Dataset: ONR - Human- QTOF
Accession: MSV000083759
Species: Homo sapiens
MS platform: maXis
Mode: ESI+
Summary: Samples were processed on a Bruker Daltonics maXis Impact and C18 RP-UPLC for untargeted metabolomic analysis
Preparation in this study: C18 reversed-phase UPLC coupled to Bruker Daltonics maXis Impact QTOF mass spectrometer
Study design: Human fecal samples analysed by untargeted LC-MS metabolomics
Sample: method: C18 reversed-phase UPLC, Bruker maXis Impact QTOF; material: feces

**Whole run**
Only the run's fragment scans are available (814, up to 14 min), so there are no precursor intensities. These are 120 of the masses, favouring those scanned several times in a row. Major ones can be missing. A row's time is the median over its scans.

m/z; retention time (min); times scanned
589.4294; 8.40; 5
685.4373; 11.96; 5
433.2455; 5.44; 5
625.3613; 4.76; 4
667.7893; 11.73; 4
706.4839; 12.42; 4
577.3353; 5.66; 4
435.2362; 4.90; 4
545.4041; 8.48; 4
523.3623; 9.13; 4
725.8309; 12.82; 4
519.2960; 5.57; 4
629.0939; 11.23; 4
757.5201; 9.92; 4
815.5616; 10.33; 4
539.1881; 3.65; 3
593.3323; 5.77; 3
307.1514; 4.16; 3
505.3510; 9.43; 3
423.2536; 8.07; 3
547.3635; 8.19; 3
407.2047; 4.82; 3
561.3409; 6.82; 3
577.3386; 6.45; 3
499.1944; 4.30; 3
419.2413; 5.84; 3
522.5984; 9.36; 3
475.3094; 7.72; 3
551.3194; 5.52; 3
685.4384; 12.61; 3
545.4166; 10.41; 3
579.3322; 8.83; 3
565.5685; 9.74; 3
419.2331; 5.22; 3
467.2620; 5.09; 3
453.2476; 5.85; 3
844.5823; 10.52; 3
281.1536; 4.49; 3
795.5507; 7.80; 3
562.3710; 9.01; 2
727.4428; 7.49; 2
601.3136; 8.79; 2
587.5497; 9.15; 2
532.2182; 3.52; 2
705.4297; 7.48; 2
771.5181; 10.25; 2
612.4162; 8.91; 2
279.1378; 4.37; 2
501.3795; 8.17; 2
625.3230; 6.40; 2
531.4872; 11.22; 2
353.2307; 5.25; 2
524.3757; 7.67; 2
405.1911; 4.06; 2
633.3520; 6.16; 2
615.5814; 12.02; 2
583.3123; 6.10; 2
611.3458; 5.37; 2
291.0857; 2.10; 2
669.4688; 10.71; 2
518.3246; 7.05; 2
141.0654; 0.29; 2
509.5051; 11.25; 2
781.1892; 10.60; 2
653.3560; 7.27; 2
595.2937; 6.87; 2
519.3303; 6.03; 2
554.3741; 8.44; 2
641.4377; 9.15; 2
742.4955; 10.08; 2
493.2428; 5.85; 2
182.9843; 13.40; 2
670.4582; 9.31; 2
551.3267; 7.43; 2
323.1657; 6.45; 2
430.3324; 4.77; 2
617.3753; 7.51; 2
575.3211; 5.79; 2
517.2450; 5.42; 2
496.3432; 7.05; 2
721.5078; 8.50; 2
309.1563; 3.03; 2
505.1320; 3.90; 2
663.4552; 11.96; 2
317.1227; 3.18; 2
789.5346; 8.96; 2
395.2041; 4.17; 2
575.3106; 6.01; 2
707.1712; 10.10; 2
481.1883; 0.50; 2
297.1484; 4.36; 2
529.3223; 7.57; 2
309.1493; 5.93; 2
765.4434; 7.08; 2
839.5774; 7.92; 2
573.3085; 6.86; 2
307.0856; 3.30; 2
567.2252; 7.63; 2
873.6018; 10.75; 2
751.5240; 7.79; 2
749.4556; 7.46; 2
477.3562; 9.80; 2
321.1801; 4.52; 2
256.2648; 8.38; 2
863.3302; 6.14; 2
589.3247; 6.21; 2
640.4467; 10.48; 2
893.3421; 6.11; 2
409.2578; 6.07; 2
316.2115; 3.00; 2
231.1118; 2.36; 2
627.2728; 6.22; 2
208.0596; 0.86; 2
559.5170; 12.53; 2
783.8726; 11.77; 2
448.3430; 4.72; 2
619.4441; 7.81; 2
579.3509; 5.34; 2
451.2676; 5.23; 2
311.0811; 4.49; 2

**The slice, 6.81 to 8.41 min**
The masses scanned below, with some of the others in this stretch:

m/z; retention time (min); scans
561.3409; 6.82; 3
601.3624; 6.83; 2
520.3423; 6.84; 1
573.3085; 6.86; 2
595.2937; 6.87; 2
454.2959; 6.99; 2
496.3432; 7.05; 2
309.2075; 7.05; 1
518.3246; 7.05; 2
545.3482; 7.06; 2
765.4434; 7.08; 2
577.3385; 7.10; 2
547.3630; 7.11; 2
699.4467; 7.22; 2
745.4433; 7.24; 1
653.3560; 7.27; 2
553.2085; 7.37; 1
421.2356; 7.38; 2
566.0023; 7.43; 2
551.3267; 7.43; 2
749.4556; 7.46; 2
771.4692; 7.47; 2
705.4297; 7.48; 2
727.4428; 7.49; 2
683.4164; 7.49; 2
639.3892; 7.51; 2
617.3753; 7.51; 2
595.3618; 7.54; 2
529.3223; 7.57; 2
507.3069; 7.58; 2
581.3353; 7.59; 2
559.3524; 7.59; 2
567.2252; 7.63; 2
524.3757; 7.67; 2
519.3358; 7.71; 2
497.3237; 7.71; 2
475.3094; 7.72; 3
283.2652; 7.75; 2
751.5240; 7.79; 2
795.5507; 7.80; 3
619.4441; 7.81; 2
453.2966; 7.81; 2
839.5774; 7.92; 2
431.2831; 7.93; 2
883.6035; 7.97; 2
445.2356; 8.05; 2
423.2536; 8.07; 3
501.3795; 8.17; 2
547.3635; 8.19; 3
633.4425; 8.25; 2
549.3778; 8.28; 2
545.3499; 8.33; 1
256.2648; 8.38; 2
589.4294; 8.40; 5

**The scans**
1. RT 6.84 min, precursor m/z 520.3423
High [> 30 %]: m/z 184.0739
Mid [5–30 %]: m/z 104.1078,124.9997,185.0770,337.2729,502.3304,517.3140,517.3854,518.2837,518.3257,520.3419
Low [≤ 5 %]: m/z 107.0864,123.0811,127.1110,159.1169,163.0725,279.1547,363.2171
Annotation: A weak lead: LPC 18:2, C26H50NO7P, [M+H]+. Confidence 0.56.
Peak formulas, by exact mass: 104.1078 C5H14NO+; 123.0811 C8H11O+; 124.9997 C2H6O4P+; 337.2729 C21H37O3+; 502.3304 C26H49NO6P+ (H2O lost); 520.3419 C26H51NO7P+ precursor

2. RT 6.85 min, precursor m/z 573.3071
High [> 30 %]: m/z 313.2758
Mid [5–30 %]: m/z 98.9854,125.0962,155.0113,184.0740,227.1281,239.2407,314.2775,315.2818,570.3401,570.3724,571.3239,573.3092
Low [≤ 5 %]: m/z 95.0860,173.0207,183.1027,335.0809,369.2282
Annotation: Probably LPI 16:0, C25H49O12P, as [M+H]+. Confidence 0.84.
Peak formulas, by exact mass: 98.9854 H4O4P+; 125.0962 C8H13O+; 173.0207 C3H10O6P+; 227.1281 C12H19O4+; 313.2758 C19H37O3+; 573.3092 C25H50O12P+ precursor

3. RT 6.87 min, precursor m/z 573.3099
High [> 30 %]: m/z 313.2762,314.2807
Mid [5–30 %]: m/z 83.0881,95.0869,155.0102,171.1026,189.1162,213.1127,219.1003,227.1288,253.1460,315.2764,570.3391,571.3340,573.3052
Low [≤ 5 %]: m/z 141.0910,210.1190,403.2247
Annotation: Probably LPI 16:0, C25H49O12P, as [M+H]+. This scan alone may not settle the call. Confidence 0.83.
Peak formulas, by exact mass: 95.0869 C7H11+; 141.0910 C8H13O2+; 155.0102 C3H8O5P+; 171.1026 C9H15O3+; 213.1127 C11H17O4+; 219.1003 C13H15O3+; 227.1288 C12H19O4+; 253.1460 C14H21O4+; 313.2762 C19H37O3+; 573.3052 C25H50O12P+ precursor

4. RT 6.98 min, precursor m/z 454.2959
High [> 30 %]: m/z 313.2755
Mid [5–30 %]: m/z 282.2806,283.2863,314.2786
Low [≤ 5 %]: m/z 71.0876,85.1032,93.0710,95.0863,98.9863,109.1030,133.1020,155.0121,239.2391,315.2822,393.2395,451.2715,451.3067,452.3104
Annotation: Probably LPE 16:0, C21H44NO7P, as [M+H]+. Confidence 0.82.
Peak formulas, by exact mass: 95.0863 C7H11+; 109.1030 C8H13+; 239.2391 C16H31O+; 282.2806 C18H36NO+; 313.2755 C19H37O3+

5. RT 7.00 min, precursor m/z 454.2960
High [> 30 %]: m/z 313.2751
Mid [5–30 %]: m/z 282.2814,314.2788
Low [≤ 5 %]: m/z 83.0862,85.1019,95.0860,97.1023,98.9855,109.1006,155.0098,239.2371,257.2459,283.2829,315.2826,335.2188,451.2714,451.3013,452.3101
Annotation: Probably LPE 16:0, C21H44NO7P, as [M+H]+. Confidence 0.83.
Peak formulas, by exact mass: 282.2814 C18H36NO+; 313.2751 C19H37O3+

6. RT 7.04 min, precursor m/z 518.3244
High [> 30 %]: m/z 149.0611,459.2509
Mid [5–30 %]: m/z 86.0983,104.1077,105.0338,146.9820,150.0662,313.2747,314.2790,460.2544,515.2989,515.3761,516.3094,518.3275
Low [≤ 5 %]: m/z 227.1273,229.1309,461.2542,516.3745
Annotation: Probably LPC 16:0, C24H50NO7P, as [M+Na]+. Confidence 0.80.
Peak formulas, by exact mass: 86.0983 C5H12N+; 104.1077 C5H14NO+; 105.0338 C7H5O+; 146.9820 C2H5NaO4P+; 149.0611 C9H9O2+; 313.2747 C19H37O3+; 459.2509 C21H41NaO7P+ (C3H9N lost); 518.3275 C24H50NNaO7P+ precursor

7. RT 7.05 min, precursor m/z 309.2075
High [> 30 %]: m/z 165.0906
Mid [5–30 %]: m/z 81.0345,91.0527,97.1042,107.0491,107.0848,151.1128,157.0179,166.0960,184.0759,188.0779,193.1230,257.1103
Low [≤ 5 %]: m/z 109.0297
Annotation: Tentative composition C18H29O4+. This scan alone may not settle the call. Confidence 0.81.
Peak formulas, by exact mass: 81.0345 C5H5O+; 91.0527 C7H7+; 107.0491 C7H7O+; 107.0848 C8H11+; 109.0297 C6H5O2+; 151.1128 C10H15O+; 165.0906 C10H13O2+; 193.1230 C12H17O2+

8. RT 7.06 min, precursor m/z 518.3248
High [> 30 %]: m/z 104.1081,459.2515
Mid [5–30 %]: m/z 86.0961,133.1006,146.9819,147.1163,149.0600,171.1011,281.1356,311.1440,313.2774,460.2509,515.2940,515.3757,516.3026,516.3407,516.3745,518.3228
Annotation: A weak lead: LPC 16:0, C24H50NO7P, [M+Na]+. Confidence 0.63.
Peak formulas, by exact mass: 86.0961 C5H12N+; 104.1081 C5H14NO+; 146.9819 C2H5NaO4P+; 149.0600 C9H9O2+; 459.2515 C21H41NaO7P+ (C3H9N lost); 518.3228 C24H50NNaO7P+ precursor

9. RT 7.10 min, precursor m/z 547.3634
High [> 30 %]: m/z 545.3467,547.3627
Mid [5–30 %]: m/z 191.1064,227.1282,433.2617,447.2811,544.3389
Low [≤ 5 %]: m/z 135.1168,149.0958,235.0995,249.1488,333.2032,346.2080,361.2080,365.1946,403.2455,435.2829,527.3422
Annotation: Tentative composition C30H52NaO7+. This scan alone may not settle the call.

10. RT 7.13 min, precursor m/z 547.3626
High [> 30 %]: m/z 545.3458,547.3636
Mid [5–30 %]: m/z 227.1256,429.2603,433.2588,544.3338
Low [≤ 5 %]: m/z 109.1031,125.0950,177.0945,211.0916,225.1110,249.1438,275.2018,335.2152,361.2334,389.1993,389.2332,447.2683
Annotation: Tentative composition C30H52NaO7+. This scan alone may not settle the call.

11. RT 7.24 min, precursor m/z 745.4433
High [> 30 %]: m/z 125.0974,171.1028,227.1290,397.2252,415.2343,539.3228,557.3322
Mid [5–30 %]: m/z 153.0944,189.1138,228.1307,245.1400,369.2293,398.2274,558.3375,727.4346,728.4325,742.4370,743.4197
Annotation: Tentative composition C38H65O14+. Confidence 0.50.
Peak formulas, by exact mass: 125.0974 C8H13O+; 171.1028 C9H15O3+; 189.1138 C9H17O4+; 227.1290 C12H19O4+; 245.1400 C12H21O5+; 369.2293 C20H33O6+; 397.2252 C21H33O7+; 415.2343 C21H35O8+; 539.3228 C29H47O9+; 557.3322 C29H49O10+; 727.4346 C38H63O13+ (H2O lost)

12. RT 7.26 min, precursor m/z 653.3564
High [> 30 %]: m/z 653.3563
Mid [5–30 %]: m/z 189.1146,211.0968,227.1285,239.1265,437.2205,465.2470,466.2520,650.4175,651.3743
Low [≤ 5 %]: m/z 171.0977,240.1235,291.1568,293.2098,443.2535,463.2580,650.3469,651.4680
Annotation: Tentative composition C32H54NaO12+. This ion alone may not settle the call. Confidence 0.73.
Peak formulas, by exact mass: 171.0977 C7H16NaO3+; 211.0968 C11H15O4+; 227.1285 C12H19O4+; 437.2205 C23H33O8+; 443.2535 C19H39O11+; 463.2580 C22H39O10+; 653.3563 C32H54NaO12+ precursor

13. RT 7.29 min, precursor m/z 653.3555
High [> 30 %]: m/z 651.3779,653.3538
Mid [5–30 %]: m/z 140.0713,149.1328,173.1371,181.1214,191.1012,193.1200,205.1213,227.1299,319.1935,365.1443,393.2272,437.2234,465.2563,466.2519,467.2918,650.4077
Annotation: Tentative composition C32H54NaO12+. This ion alone may not settle the call.

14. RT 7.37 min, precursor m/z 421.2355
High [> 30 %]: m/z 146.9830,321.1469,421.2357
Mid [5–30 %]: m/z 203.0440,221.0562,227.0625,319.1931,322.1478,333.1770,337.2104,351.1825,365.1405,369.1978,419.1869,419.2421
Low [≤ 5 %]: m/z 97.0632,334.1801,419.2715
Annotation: Tentatively Tri(butoxyethyl)phosphate, CCCCOCCOP(=O)(OCCOCCCC)OCCOCCCC (C18H39O7P, [M+Na]+). Confidence 0.56. Likely class: Organic phosphoric acids and derivatives.
Chance of each structure for C18H39O7P [M+Na]+: Tri(butoxyethyl)phosphate, CCCCOCCOP(=O)(OCCOCCCC)OCCOCCCC (0.61); not listed (0.39)
Peak formulas, by exact mass: 203.0440 C6H13NaO4P+; 321.1469 C12H27NaO6P+; 333.1770 C14H31NaO5P+ (C4H8O2 lost); 337.2104 C16H34O5P+ (C2H5NaO2 lost); 421.2357 C18H39NaO7P+ precursor

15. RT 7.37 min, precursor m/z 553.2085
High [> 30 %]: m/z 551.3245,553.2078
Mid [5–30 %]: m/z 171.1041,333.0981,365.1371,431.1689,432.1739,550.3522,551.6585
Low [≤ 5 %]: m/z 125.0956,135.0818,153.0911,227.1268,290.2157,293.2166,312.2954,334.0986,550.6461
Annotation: Tentative composition C28H34NaO10+. This scan alone may not settle the call.

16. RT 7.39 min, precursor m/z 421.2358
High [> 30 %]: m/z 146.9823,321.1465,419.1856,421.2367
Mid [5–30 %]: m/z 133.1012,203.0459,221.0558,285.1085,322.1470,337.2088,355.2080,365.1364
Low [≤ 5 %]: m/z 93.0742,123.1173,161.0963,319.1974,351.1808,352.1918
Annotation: Tentatively Tri(butoxyethyl)phosphate, CCCCOCCOP(=O)(OCCOCCCC)OCCOCCCC or a related isomer (C18H39O7P, [M+Na]+). This scan alone may not settle the call. Confidence 0.67.
Chance of each structure for C18H39O7P [M+Na]+: Tri(butoxyethyl)phosphate, CCCCOCCOP(=O)(OCCOCCCC)OCCOCCCC (0.46); not listed (0.54)
Peak formulas, by exact mass: 123.1173 C9H15+; 133.1012 C10H13+; 146.9823 C2H5NaO4P+; 161.0963 C11H13O+; 285.1085 C10H22O7P+; 319.1974 C14H33NaO4P+; 321.1465 C12H27NaO6P+; 421.2367 C18H39NaO7P+ precursor

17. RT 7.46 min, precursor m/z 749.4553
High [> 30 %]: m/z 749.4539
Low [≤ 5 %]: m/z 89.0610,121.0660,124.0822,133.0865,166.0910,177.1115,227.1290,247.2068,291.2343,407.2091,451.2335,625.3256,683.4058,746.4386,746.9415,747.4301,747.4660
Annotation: Tentative composition C41H65O12+. This scan alone may not settle the call. Confidence 0.76.
Peak formulas, by exact mass: 121.0660 C8H9O+; 227.1290 C12H19O4+; 247.2068 C17H27O+; 291.2343 C19H31O2+; 407.2091 C22H31O7+; 451.2335 C24H35O8+; 625.3256 C32H49O12+; 683.4058 C36H59O12+ (C5H6 lost); 749.4539 C41H65O12+ precursor

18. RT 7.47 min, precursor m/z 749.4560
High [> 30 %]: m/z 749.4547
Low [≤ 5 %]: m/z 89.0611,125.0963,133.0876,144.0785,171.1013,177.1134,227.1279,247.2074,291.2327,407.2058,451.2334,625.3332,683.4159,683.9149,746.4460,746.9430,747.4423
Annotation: Tentative composition C41H65O12+. This scan alone may not settle the call. Confidence 0.73.
Peak formulas, by exact mass: 125.0963 C8H13O+; 171.1013 C9H15O3+; 227.1279 C12H19O4+; 247.2074 C17H27O+; 291.2327 C19H31O2+; 407.2058 C22H31O7+; 451.2334 C24H35O8+; 683.4159 C40H59O9+; 749.4547 C41H65O12+ precursor

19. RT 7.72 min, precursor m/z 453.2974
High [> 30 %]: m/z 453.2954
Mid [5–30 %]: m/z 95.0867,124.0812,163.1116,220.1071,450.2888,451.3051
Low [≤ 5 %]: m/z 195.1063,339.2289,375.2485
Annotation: Tentative composition C27H42NaO4+.

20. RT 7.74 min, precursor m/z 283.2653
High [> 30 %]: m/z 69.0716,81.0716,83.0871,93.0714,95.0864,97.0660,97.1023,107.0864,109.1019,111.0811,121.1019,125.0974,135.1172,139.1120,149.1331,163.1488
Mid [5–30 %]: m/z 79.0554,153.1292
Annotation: C18H35O2+; most likely C18H34O2 as [M+H]+. No structure assigned. Confidence 0.86. Likely class: Fatty Acyls.
Peak formulas, by exact mass: 69.0716 C5H9+; 79.0554 C6H7+; 81.0716 C6H9+; 83.0871 C6H11+; 93.0714 C7H9+; 95.0864 C7H11+; 97.0660 C6H9O+; 97.1023 C7H13+; 107.0864 C8H11+; 109.1019 C8H13+; 111.0811 C7H11O+; 121.1019 C9H13+; 125.0974 C8H13O+; 135.1172 C10H15+; 139.1120 C9H15O+; 149.1331 C11H17+; 153.1292 C10H17O+

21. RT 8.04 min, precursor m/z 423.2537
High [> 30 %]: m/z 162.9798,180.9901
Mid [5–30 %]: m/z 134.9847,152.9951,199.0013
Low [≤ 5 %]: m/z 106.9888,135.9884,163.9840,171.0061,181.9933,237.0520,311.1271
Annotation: Tentatively dibutyl 2-dibutoxyphosphorylbutanedioate, CCCCOC(=O)CC(C(=O)OCCCC)P(=O)(OCCCC)OCCCC (C20H39O7P, [M+H]+). This scan alone may not settle the call. Confidence 0.56.
Chance of each structure for C20H39O7P [M+H]+: dibutyl 2-dibutoxyphosphorylbutanedioate, CCCCOC(=O)CC(C(=O)OCCCC)P(=O)(OCCCC)OCCCC (0.56); not listed (0.44)
Peak formulas, by exact mass: 134.9847 C3H4O4P+; 152.9951 C3H6O5P+; 162.9798 C4H4O5P+; 180.9901 C4H6O6P+

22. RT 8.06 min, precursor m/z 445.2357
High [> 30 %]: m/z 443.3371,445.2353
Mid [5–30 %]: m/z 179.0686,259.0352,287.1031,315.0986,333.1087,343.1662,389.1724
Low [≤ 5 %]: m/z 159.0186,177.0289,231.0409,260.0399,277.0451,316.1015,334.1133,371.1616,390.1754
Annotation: Elutes with scan 21, and together they fit one molecule, C20H39O7P, as [M+H]+ there and [M+Na]+ here. That would make the ion C20H39NaO7P+.

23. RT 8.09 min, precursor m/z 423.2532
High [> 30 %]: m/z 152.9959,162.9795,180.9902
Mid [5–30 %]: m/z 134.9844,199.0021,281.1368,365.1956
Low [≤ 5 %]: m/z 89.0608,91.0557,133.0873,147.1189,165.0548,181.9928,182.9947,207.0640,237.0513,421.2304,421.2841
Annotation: Tentatively dibutyl 2-dibutoxyphosphorylbutanedioate, CCCCOC(=O)CC(C(=O)OCCCC)P(=O)(OCCCC)OCCCC (C20H39O7P, [M+H]+). This scan alone may not settle the call. Confidence 0.57.
Chance of each structure for C20H39O7P [M+H]+: dibutyl 2-dibutoxyphosphorylbutanedioate, CCCCOC(=O)CC(C(=O)OCCCC)P(=O)(OCCCC)OCCCC (0.57); not listed (0.43)
Peak formulas, by exact mass: 89.0608 C4H9O2+; 134.9844 C3H4O4P+; 152.9959 C3H6O5P+; 162.9795 C4H4O5P+; 180.9902 C4H6O6P+; 237.0513 C8H14O6P+

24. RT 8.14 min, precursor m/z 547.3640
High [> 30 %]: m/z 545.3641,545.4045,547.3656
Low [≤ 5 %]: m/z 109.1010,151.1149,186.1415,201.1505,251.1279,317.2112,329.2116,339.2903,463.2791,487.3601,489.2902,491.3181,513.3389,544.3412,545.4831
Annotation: Tentative composition C30H52NaO7+. This scan alone may not settle the call. Some main peaks are unassigned, so the spectrum may be mixed.

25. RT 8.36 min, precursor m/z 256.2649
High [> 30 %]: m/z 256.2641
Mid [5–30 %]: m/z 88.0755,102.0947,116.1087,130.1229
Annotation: [M+H]+ of C16H33NO; probably Palmitamide, CCCCCCCCCCCCCCCC(N)=O or a near isomer. Confidence 0.77. Likely class: Fatty Acyls.
Peak formulas, by exact mass: 88.0755 C4H10NO+; 116.1087 C6H14NO+; 130.1229 C7H16NO+; 256.2641 C16H34NO+ precursor

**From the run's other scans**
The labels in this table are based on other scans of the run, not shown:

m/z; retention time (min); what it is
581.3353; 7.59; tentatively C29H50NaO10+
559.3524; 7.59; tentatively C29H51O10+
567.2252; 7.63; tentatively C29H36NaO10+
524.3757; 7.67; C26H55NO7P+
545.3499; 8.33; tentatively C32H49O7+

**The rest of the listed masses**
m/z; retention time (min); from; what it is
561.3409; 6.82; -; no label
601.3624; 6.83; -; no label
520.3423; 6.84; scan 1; tentatively LPC 18:2, C26H50NO7P [M+H]+
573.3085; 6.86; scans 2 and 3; likely LPI 16:0, C25H49O12P [M+H]+
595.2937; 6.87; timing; probably [M+Na]+ of the molecule that gives 573.3085 (likely LPI 16:0)
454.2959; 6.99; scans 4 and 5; likely LPE 16:0, C21H44NO7P [M+H]+
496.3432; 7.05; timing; probably [M+H]+ of the molecule that gives 518.3246 (likely LPC 16:0)
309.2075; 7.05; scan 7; tentatively C18H29O4+
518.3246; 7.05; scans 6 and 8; likely LPC 16:0, C24H50NO7P [M+Na]+
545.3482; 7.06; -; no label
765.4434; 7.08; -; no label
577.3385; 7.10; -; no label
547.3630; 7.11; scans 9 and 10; tentatively C30H52NaO7+
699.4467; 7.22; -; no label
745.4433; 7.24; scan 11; tentatively C38H65O14+
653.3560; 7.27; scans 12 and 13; tentatively C32H54NaO12+
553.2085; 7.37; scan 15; tentatively C28H34NaO10+
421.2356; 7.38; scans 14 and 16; tentatively Tri(butoxyethyl)phosphate, C18H39O7P [M+Na]+, usually a lab contaminant
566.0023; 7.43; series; probably a PEG-type polymer or detergent, in a series with steps of C2H4O
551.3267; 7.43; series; probably a PEG-type polymer or detergent, in a series with steps of C2H4O
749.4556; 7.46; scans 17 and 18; tentatively C41H65O12+, in a PEG-type series, so probably a contaminant
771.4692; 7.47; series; probably a PEG-type polymer or detergent, in a series with steps of C2H4O
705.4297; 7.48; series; probably a PEG-type polymer or detergent, in a series with steps of C2H4O
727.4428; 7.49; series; probably a PEG-type polymer or detergent, in a series with steps of C2H4O
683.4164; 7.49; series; probably a PEG-type polymer or detergent, in a series with steps of C2H4O
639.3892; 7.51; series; probably a PEG-type polymer or detergent, in a series with steps of C2H4O
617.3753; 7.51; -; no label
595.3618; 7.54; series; probably a PEG-type polymer or detergent, in a series with steps of C2H4O
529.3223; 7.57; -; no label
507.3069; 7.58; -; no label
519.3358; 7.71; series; probably a PEG-type polymer or detergent, in a series with steps of C2H4O
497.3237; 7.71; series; probably a PEG-type polymer or detergent, in a series with steps of C2H4O
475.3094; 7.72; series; probably a PEG-type polymer or detergent, in a series with steps of C2H4O
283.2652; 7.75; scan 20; probably C18H34O2 [M+H]+
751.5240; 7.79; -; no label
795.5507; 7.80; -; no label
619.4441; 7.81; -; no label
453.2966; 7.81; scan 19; tentatively C27H42NaO4+, in a PEG-type series, so probably a contaminant
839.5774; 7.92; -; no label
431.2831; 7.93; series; probably a PEG-type polymer or detergent, in a series with steps of C2H4O
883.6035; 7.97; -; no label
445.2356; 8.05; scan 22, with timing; probably [M+Na]+ of the molecule that gives 423.2536 (tentatively dibutyl 2-dibutoxyphosphorylbutanedioate), usually a lab contaminant
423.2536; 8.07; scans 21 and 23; tentatively dibutyl 2-dibutoxyphosphorylbutanedioate, C20H39O7P [M+H]+, usually a lab contaminant
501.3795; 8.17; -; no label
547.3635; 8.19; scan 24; tentatively C30H52NaO7+ (the spectrum may be mixed)
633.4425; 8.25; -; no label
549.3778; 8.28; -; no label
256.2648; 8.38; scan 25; likely Palmitamide or an isomer, C16H33NO [M+H]+, usually a lab contaminant
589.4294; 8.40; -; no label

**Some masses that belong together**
- At 6.86 min, 2 masses probably come from one molecule, likely LPI 16:0 (C25H49O12P): 573.3085 [M+H]+ and 595.2937 [M+Na]+.
- At 7.05 min, 2 masses probably come from one molecule, likely LPC 16:0 (C24H50NO7P): 518.3246 [M+Na]+ and 496.3432 [M+H]+.
- At 8.07 min, 2 masses probably come from one molecule, tentatively dibutyl 2-dibutoxyphosphorylbutanedioate (C20H39O7P), usually a lab contaminant: 423.2536 [M+H]+ and 445.2356 [M+Na]+.